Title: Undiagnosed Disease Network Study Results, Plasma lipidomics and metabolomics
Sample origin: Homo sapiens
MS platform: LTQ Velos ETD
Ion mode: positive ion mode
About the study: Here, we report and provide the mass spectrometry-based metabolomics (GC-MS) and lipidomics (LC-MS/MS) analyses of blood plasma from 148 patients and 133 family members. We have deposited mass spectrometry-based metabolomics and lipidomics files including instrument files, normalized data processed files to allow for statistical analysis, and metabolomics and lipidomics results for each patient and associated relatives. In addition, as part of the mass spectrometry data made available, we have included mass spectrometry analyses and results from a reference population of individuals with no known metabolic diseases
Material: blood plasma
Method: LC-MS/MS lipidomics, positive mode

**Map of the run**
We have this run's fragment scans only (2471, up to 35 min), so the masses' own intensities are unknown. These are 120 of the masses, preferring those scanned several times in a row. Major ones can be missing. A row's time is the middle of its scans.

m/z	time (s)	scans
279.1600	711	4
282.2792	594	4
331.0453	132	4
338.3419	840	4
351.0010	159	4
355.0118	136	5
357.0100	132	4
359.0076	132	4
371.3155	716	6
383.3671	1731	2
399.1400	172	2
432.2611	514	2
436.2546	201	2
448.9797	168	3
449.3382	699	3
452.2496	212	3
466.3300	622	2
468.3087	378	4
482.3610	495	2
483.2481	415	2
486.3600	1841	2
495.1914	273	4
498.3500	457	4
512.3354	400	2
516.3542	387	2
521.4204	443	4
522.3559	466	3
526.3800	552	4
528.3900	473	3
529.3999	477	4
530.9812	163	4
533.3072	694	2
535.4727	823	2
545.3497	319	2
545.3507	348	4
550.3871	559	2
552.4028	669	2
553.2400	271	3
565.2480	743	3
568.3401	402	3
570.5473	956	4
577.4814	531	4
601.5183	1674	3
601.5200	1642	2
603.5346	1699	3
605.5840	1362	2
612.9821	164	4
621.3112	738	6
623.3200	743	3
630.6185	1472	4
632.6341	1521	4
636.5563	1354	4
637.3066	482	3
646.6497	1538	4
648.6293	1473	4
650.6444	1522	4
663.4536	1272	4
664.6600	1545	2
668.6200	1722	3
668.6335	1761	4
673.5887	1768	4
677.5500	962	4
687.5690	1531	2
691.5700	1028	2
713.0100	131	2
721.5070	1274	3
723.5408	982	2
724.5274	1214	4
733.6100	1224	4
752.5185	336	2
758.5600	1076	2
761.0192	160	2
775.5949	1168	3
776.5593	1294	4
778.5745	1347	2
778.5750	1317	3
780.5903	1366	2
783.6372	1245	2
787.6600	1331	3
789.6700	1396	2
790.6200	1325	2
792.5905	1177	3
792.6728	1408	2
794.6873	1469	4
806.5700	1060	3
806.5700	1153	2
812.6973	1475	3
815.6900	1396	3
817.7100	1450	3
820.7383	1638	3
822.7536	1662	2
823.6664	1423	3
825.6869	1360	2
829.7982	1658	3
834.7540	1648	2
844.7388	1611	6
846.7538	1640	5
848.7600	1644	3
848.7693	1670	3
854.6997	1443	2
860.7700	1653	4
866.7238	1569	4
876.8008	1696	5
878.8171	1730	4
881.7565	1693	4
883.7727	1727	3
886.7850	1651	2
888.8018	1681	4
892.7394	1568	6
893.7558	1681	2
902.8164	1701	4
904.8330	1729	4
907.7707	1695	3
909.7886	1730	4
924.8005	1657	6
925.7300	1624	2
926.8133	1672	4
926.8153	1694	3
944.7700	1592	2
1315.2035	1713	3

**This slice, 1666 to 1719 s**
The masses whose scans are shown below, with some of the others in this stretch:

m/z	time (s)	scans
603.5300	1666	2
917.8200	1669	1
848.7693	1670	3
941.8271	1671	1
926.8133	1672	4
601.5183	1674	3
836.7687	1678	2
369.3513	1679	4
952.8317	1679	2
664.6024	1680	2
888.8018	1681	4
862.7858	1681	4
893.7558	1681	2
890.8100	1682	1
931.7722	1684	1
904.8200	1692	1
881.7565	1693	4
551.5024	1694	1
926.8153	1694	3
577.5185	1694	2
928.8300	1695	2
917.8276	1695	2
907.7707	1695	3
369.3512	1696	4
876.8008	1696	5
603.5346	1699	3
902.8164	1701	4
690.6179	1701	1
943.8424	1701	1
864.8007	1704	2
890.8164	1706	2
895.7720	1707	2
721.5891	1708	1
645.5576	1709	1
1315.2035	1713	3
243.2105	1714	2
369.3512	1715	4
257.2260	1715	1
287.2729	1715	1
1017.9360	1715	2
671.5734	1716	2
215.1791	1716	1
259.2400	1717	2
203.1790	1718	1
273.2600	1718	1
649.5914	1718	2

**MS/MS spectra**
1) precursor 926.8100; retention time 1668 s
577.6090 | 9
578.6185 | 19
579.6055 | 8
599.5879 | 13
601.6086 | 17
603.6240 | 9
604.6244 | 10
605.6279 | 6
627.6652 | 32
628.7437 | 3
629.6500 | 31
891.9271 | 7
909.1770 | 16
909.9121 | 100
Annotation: Tentative composition C59H106NO6+. What was isolated is the M+2 isotope of that ion.

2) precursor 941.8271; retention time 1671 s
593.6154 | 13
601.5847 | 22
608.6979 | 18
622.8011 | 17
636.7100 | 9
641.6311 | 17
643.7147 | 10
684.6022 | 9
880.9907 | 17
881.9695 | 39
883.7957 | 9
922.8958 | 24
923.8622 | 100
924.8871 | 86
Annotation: Composition C59H109N2O6+; not identified further. This ion alone may not settle the call.

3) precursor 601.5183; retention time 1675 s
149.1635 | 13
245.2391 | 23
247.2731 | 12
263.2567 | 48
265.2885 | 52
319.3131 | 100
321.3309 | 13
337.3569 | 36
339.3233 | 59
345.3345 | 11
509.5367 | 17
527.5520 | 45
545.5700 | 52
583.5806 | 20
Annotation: Tentative composition C39H69O4+.

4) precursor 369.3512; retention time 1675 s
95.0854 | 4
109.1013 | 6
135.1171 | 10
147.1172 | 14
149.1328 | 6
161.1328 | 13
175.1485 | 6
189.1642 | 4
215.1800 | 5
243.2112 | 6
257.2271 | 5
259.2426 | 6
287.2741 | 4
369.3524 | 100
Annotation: Composition C27H45+; not identified further. Likely class: Steroids and steroid derivatives.
Peaks:
95.0854 C7H11+
109.1013 C8H13+
135.1171 C10H15+
147.1172 C11H15+
149.1328 C11H17+
161.1328 C12H17+
175.1485 C13H19+
189.1642 C14H21+
215.1800 C16H23+
243.2112 C18H27+
257.2271 C19H29+
259.2426 C19H31+
287.2741 C21H35+
369.3524 precursor

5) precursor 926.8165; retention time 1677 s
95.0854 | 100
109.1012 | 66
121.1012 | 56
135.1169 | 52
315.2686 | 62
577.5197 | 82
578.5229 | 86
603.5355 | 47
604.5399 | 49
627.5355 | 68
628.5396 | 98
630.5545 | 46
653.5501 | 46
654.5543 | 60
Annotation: [M+NH4]+ of TG 56:5, C59H104O6 (rule-based lipid annotation).
Peaks:
95.0854 C7H11+
109.1012 C8H13+
121.1012 C9H13+
135.1169 C10H15+
315.2686 C22H35O+
577.5197 C37H69O4+
603.5355 C39H71O4+
604.5399 C39H72O4+•
627.5355 C41H71O4+
653.5501 C43H73O4+

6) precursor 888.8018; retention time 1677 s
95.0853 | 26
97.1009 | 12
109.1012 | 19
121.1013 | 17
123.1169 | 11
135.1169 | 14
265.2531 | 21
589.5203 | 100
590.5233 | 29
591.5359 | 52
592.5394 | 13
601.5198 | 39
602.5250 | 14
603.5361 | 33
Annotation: triacylglycerol; TG 53:3; C56H102O6; [M+NH4]+.
Peaks:
95.0853 C7H11+
97.1009 C7H13+
109.1012 C8H13+
121.1013 C9H13+
123.1169 C9H15+
135.1169 C10H15+
265.2531 C18H33O+
589.5203 C38H69O4+
591.5359 C38H71O4+
601.5198 C39H69O4+
603.5361 C39H71O4+

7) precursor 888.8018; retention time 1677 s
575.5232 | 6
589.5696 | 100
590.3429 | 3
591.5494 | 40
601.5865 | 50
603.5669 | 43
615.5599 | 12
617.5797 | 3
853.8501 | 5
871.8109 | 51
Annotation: Tentative composition C56H106NO6+.

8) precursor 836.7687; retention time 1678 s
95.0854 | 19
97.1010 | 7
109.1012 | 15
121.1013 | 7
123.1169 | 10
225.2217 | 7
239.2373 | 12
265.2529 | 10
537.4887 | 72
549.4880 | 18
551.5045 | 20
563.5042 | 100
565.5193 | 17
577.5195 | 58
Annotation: Level 3: TG 49:1 | C52H98O6 | [M+NH4]+.
Peaks:
95.0854 C7H11+
97.1010 C7H13+
109.1012 C8H13+
121.1013 C9H13+
123.1169 C9H15+
225.2217 C15H29O+
239.2373 C16H31O+
265.2529 C18H33O+
537.4887 C34H65O4+
549.4880 C35H65O4+
551.5045 C35H67O4+
563.5042 C36H67O4+
565.5193 C36H69O4+
577.5195 C37H69O4+

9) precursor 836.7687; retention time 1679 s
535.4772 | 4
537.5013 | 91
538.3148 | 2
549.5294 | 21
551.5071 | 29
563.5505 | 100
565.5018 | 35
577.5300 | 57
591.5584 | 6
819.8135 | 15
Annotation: Tentative composition C52H102NO6+.

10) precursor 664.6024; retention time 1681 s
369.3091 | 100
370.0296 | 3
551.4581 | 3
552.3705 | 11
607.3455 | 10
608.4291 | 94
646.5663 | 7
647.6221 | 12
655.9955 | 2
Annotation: Tentative composition C45H78NO2+. A better scan would help confirm this. Much of the strong signal is not assigned to this ion.

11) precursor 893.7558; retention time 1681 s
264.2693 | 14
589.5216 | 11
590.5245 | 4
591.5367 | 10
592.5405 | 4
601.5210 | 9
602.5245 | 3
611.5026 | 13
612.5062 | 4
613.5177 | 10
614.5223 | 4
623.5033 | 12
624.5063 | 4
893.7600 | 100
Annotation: Comes out with scan 6, and the two masses fit one molecule, C56H102O6, as [M+NH4]+ there and [M+Na]+ here. So this ion is probably C56H102NaO6+.
Peaks:
589.5216 C38H69O4+
591.5367 C38H71O4+
601.5210 C39H69O4+
623.5033 C39H68NaO4+
893.7600 precursor

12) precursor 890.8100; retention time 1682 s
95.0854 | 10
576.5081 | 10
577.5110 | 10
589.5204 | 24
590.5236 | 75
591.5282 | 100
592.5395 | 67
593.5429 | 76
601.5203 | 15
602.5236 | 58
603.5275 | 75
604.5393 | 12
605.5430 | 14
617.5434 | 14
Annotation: Composition C56H106NO6+; not identified further. What was isolated is the M+2 isotope of that ion.

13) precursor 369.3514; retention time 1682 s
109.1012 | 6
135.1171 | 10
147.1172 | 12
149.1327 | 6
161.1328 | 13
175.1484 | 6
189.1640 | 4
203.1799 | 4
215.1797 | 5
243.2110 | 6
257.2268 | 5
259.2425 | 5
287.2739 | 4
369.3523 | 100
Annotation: Composition C27H45+; not identified further. Likely class: Steroids and steroid derivatives.
Peaks:
109.1012 C8H13+
135.1171 C10H15+
147.1172 C11H15+
149.1327 C11H17+
161.1328 C12H17+
175.1484 C13H19+
189.1640 C14H21+
203.1799 C15H23+
215.1797 C16H23+
243.2110 C18H27+
257.2268 C19H29+
259.2425 C19H31+
287.2739 C21H35+
369.3523 precursor

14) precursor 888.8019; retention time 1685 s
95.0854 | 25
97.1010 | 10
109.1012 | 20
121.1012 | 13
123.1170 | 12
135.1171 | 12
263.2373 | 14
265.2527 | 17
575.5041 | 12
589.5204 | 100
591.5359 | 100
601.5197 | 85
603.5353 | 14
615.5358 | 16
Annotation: [M+NH4]+ of TG 53:3, C56H102O6 (rule-based lipid annotation).
Peaks:
95.0854 C7H11+
97.1010 C7H13+
109.1012 C8H13+
121.1012 C9H13+
123.1170 C9H15+
135.1171 C10H15+
263.2373 C18H31O+
265.2527 C18H33O+
575.5041 C37H67O4+
589.5204 C38H69O4+
591.5359 C38H71O4+
601.5197 C39H69O4+
603.5353 C39H71O4+
615.5358 C40H71O4+

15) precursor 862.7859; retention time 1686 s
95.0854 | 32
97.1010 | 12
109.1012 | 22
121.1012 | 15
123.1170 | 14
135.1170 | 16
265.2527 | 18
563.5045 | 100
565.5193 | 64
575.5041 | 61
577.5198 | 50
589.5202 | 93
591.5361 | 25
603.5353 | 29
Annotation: Level 3: TG 51:2 | C54H100O6 | [M+NH4]+. Sum composition; the individual chains are not resolved.
Peaks:
95.0854 C7H11+
97.1010 C7H13+
109.1012 C8H13+
121.1012 C9H13+
123.1170 C9H15+
135.1170 C10H15+
265.2527 C18H33O+
563.5045 C36H67O4+
565.5193 C36H69O4+
575.5041 C37H67O4+
577.5198 C37H69O4+
589.5202 C38H69O4+
591.5361 C38H71O4+
603.5353 C39H71O4+

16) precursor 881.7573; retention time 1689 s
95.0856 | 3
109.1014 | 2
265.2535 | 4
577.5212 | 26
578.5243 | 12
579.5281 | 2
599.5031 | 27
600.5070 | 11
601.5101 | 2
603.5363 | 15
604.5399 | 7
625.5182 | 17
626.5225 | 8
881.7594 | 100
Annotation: Likely formula C55H102O6 ([M+Na]+, ion C55H102NaO6+). Likely class: Glycerolipids.
Peaks:
95.0856 C7H11+
109.1014 C8H13+
265.2535 C18H33O+
577.5212 C37H69O4+
603.5363 C39H71O4+
625.5182 C39H70NaO4+
881.7594 precursor

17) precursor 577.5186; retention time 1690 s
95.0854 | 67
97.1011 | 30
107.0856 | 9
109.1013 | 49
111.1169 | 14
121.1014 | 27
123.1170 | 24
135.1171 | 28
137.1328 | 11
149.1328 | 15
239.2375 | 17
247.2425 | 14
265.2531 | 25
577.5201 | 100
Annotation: Composition C37H69O4+; not identified further. Likely class: Glycerolipids.
Peaks:
95.0854 C7H11+
97.1011 C7H13+
107.0856 C8H11+
109.1013 C8H13+
111.1169 C8H15+
121.1014 C9H13+
123.1170 C9H15+
135.1171 C10H15+
137.1328 C10H17+
149.1328 C11H17+
239.2375 C16H31O+
247.2425 C18H31+
265.2531 C18H33O+
577.5201 precursor

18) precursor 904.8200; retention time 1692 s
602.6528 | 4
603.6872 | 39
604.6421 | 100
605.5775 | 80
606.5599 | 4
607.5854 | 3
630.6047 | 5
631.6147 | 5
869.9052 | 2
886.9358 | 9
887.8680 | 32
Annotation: Tentative composition C57H108NO6+. What was isolated is the M+2 isotope of that ion.

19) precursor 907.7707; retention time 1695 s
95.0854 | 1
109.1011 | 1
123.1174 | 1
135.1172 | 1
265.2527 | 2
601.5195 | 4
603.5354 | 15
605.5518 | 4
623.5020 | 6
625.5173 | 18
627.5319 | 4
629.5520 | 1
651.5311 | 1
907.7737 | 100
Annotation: Likely formula C57H104O6 ([M+Na]+, ion C57H104NaO6+). Likely class: Glycerolipids.
Peaks:
95.0854 C7H11+
109.1011 C8H13+
265.2527 C18H33O+
605.5518 C39H73O4+
623.5020 C39H68NaO4+
629.5520 C41H73O4+
651.5311 C41H72NaO4+
907.7737 precursor

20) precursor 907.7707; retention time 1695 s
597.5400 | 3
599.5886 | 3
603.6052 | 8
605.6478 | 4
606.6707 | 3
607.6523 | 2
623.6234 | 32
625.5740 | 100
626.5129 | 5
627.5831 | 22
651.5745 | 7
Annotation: Likely formula C57H104O6 ([M+Na]+, ion C57H104NaO6+). Likely class: Glycerolipids. A better scan would help confirm this.
Peaks:
625.5740 C39H77O5+
651.5745 C44H75O3+

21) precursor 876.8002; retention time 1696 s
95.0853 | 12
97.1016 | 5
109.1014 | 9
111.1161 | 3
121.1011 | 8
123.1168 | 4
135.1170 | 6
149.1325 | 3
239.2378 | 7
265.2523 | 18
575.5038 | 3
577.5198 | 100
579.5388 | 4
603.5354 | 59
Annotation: Elutes with scan 16, and together they fit one molecule, C55H102O6, as [M+Na]+ there and [M+NH4]+ here. Lipid: TG 52:2 (C55H102O6, [M+NH4]+).
Peaks:
95.0853 C7H11+
97.1016 C7H13+
109.1014 C8H13+
121.1011 C9H13+
135.1170 C10H15+
239.2378 C16H31O+
265.2523 C18H33O+
577.5198 C37H69O4+
603.5354 C39H71O4+

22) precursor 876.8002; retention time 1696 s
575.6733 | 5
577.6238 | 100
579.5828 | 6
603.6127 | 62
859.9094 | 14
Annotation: Elutes with scan 16, and together they fit one molecule, C55H102O6, as [M+Na]+ there and [M+NH4]+ here. The ion is then C55H106NO6+.

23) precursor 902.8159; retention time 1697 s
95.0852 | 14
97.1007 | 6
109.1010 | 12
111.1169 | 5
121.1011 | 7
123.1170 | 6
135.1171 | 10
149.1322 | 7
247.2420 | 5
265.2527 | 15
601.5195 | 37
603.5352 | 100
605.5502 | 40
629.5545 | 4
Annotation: Lipid: TG 54:3 (C57H104O6, [M+NH4]+). Only the total of carbons and double bonds is known.
Peaks:
95.0852 C7H11+
97.1007 C7H13+
109.1010 C8H13+
111.1169 C8H15+
121.1011 C9H13+
123.1170 C9H15+
135.1171 C10H15+
149.1322 C11H17+
247.2420 C18H31+
265.2527 C18H33O+
601.5195 C39H69O4+
603.5352 C39H71O4+
605.5502 C39H73O4+

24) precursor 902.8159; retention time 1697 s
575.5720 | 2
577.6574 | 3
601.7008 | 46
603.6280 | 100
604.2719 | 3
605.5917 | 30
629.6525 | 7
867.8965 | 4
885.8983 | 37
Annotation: Composition C57H108NO6+; not identified further. A better scan would help confirm this.

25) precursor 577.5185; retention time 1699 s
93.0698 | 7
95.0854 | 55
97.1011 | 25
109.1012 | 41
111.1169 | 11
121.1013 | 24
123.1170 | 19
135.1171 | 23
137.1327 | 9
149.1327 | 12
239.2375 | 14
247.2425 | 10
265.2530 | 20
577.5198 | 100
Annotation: Composition C37H69O4+; not identified further. Likely class: Glycerolipids.
Peaks:
93.0698 C7H9+
95.0854 C7H11+
97.1011 C7H13+
109.1012 C8H13+
111.1169 C8H15+
121.1013 C9H13+
123.1170 C9H15+
135.1171 C10H15+
137.1327 C10H17+
149.1327 C11H17+
239.2375 C16H31O+
247.2425 C18H31+
265.2530 C18H33O+
577.5198 precursor

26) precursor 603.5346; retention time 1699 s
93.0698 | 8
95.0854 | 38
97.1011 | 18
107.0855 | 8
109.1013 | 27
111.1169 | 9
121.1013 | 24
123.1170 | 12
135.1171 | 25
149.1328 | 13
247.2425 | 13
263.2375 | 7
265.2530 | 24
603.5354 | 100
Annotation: Composition C39H71O4+; not identified further. Likely class: Glycerolipids.
Peaks:
93.0698 C7H9+
95.0854 C7H11+
97.1011 C7H13+
107.0855 C8H11+
109.1013 C8H13+
111.1169 C8H15+
121.1013 C9H13+
123.1170 C9H15+
135.1171 C10H15+
149.1328 C11H17+
247.2425 C18H31+
263.2375 C18H31O+
265.2530 C18H33O+
603.5354 precursor

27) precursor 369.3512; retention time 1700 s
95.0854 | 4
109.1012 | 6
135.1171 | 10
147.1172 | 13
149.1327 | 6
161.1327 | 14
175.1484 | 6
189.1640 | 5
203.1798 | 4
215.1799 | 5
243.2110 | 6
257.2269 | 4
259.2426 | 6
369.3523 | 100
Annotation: Composition C27H45+; not identified further. Likely class: Steroids and steroid derivatives.
Peaks:
95.0854 C7H11+
109.1012 C8H13+
135.1171 C10H15+
147.1172 C11H15+
149.1327 C11H17+
161.1327 C12H17+
175.1484 C13H19+
189.1640 C14H21+
203.1798 C15H23+
215.1799 C16H23+
243.2110 C18H27+
257.2269 C19H29+
259.2426 C19H31+
369.3523 precursor

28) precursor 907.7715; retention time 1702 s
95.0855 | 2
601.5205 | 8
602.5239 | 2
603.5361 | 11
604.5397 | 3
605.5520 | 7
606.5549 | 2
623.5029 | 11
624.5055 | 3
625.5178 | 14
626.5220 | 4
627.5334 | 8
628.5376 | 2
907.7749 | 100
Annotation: Likely formula C57H104O6 ([M+Na]+, ion C57H104NaO6+). Likely class: Glycerolipids.
Peaks:
95.0855 C7H11+
601.5205 C39H69O4+
603.5361 C39H71O4+
605.5520 C39H73O4+
623.5029 C39H68NaO4+
907.7749 precursor

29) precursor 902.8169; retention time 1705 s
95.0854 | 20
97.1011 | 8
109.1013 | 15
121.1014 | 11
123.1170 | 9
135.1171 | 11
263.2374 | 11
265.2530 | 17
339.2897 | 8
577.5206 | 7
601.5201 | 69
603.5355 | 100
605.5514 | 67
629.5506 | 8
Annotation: [M+NH4]+ of TG 54:3, C57H104O6 (rule-based lipid annotation).
Peaks:
95.0854 C7H11+
97.1011 C7H13+
109.1013 C8H13+
121.1014 C9H13+
123.1170 C9H15+
135.1171 C10H15+
263.2374 C18H31O+
265.2530 C18H33O+
339.2897 C21H39O3+
577.5206 C37H69O4+
601.5201 C39H69O4+
603.5355 C39H71O4+
605.5514 C39H73O4+
629.5506 C41H73O4+

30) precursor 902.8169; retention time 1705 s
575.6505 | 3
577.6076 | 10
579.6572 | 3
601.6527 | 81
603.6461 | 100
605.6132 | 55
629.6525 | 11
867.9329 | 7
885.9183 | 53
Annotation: Composition C57H108NO6+; not identified further.
Peaks:
603.6461 C42H83O+

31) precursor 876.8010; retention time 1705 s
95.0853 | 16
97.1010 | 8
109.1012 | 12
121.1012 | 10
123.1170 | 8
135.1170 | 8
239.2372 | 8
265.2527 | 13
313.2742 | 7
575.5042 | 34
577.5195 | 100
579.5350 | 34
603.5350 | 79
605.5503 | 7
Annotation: This mass peaks at the same time as that of scan 16, and together they fit one molecule, C55H102O6, as [M+Na]+ there and [M+NH4]+ here. Lipid: TG 52:2 (C55H102O6, [M+NH4]+). Sum composition; the individual chains are not resolved.
Peaks:
95.0853 C7H11+
97.1010 C7H13+
109.1012 C8H13+
121.1012 C9H13+
123.1170 C9H15+
135.1170 C10H15+
239.2372 C16H31O+
265.2527 C18H33O+
313.2742 C19H37O3+
575.5042 C37H67O4+
577.5195 C37H69O4+
579.5350 C37H71O4+
603.5350 C39H71O4+
605.5503 C39H73O4+

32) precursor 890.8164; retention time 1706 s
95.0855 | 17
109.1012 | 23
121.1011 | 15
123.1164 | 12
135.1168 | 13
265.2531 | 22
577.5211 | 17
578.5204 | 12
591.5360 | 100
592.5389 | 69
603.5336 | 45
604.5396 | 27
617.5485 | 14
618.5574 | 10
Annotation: [M+NH4]+ of TG 53:2, C56H104O6 (rule-based lipid annotation).
Peaks:
95.0855 C7H11+
109.1012 C8H13+
121.1011 C9H13+
123.1164 C9H15+
135.1168 C10H15+
265.2531 C18H33O+
577.5211 C37H69O4+
591.5360 C38H71O4+
603.5336 C39H71O4+
617.5485 C40H73O4+
618.5574 C40H74O4+•

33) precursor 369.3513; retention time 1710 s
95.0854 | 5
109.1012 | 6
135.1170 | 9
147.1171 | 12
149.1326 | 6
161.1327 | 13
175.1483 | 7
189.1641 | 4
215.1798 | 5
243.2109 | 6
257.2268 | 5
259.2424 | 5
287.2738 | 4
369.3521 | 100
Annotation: Composition C27H45+; not identified further. Likely class: Steroids and steroid derivatives.
Peaks:
95.0854 C7H11+
109.1012 C8H13+
135.1170 C10H15+
147.1171 C11H15+
149.1326 C11H17+
161.1327 C12H17+
175.1483 C13H19+
189.1641 C14H21+
215.1798 C16H23+
243.2109 C18H27+
257.2268 C19H29+
259.2424 C19H31+
287.2738 C21H35+
369.3521 precursor

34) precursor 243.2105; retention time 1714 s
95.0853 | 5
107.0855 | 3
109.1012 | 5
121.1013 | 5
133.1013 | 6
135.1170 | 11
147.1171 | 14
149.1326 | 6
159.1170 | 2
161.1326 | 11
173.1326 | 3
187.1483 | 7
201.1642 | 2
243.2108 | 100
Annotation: Composition C18H27+; not identified further.
Peaks:
95.0853 C7H11+
107.0855 C8H11+
109.1012 C8H13+
121.1013 C9H13+
133.1013 C10H13+
135.1170 C10H15+
147.1171 C11H15+
149.1326 C11H17+
159.1170 C12H15+
161.1326 C12H17+
173.1326 C13H17+
187.1483 C14H19+
201.1642 C15H21+
243.2108 precursor

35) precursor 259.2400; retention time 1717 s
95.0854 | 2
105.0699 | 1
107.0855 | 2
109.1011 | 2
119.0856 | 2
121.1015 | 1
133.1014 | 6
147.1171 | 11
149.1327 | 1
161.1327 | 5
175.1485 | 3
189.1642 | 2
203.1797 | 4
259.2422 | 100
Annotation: Composition C19H31+; not identified further.
Peaks:
95.0854 C7H11+
105.0699 C8H9+
107.0855 C8H11+
109.1011 C8H13+
119.0856 C9H11+
121.1015 C9H13+
133.1014 C10H13+
147.1171 C11H15+
149.1327 C11H17+
161.1327 C12H17+
175.1485 C13H19+
189.1642 C14H21+
203.1797 C15H23+
259.2422 precursor

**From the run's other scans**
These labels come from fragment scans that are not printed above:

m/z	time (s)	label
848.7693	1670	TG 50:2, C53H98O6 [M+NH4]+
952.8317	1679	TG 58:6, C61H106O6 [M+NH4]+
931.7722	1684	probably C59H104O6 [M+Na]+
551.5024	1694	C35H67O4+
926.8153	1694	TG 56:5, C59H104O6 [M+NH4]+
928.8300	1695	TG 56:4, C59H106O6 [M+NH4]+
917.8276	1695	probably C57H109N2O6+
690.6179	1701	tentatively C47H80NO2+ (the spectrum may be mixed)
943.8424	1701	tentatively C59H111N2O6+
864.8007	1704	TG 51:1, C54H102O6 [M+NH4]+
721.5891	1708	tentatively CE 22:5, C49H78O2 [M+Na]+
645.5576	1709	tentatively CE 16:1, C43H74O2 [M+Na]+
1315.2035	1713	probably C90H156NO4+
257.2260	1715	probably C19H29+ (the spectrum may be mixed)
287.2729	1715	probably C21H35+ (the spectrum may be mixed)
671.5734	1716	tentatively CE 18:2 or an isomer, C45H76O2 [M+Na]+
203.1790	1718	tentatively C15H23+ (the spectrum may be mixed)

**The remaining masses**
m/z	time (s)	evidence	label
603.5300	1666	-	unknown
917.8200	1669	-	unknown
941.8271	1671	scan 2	probably C59H109N2O6+
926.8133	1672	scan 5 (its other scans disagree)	TG 56:5, C59H104O6 [M+NH4]+
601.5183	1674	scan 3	tentatively C39H69O4+
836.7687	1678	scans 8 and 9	TG 49:1, C52H98O6 [M+NH4]+
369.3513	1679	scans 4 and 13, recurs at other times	C27H45+ (perhaps background, or a peak's tail)
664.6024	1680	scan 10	tentatively C45H78NO2+ (the spectrum may be mixed)
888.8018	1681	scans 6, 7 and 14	TG 53:3, C56H102O6 [M+NH4]+
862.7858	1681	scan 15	TG 51:2, C54H100O6 [M+NH4]+
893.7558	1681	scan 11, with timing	probably [M+Na]+ of the molecule that gives 888.8018 (TG 53:3)
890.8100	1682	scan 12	perhaps an isotope peak of C56H106NO6+
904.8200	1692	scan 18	perhaps an isotope peak of C57H108NO6+
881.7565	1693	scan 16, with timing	probably [M+Na]+ of the molecule that gives 876.8008 (TG 52:2)
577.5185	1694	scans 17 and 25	C37H69O4+
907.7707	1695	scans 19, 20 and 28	probably C57H104O6 [M+Na]+
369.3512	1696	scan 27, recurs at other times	C27H45+ (perhaps background, or a peak's tail)
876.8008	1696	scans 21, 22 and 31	TG 52:2, C55H102O6 [M+NH4]+
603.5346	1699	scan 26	C39H71O4+
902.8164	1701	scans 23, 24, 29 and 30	TG 54:3, C57H104O6 [M+NH4]+
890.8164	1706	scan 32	TG 53:2, C56H104O6 [M+NH4]+
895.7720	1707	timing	probably [M+Na]+ of the molecule that gives 890.8164 (TG 53:2)
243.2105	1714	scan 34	C18H27+
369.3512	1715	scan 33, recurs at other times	C27H45+ (perhaps background, or a peak's tail)
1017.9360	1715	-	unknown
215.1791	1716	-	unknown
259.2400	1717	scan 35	C19H31+
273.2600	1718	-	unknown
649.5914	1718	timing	probably [M+H]+ of the molecule that gives 671.5734 (tentatively CE 18:2 or an isomer)

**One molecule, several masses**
- At 1681 s, 2 masses probably come from one molecule, TG 53:3 (C56H102O6): 888.8018 [M+NH4]+ and 893.7558 [M+Na]+.
- At 1696 s, 2 masses probably come from one molecule, TG 52:2 (C55H102O6): 876.8008 [M+NH4]+ and 881.7565 [M+Na]+.
- At 1706 s, 2 masses probably come from one molecule, TG 53:2 (C56H104O6): 890.8164 [M+NH4]+ and 895.7720 [M+Na]+.
- At 1716 s, 2 masses probably come from one molecule, tentatively CE 18:2 or an isomer (C45H76O2): 671.5734 [M+Na]+ and 649.5914 [M+H]+.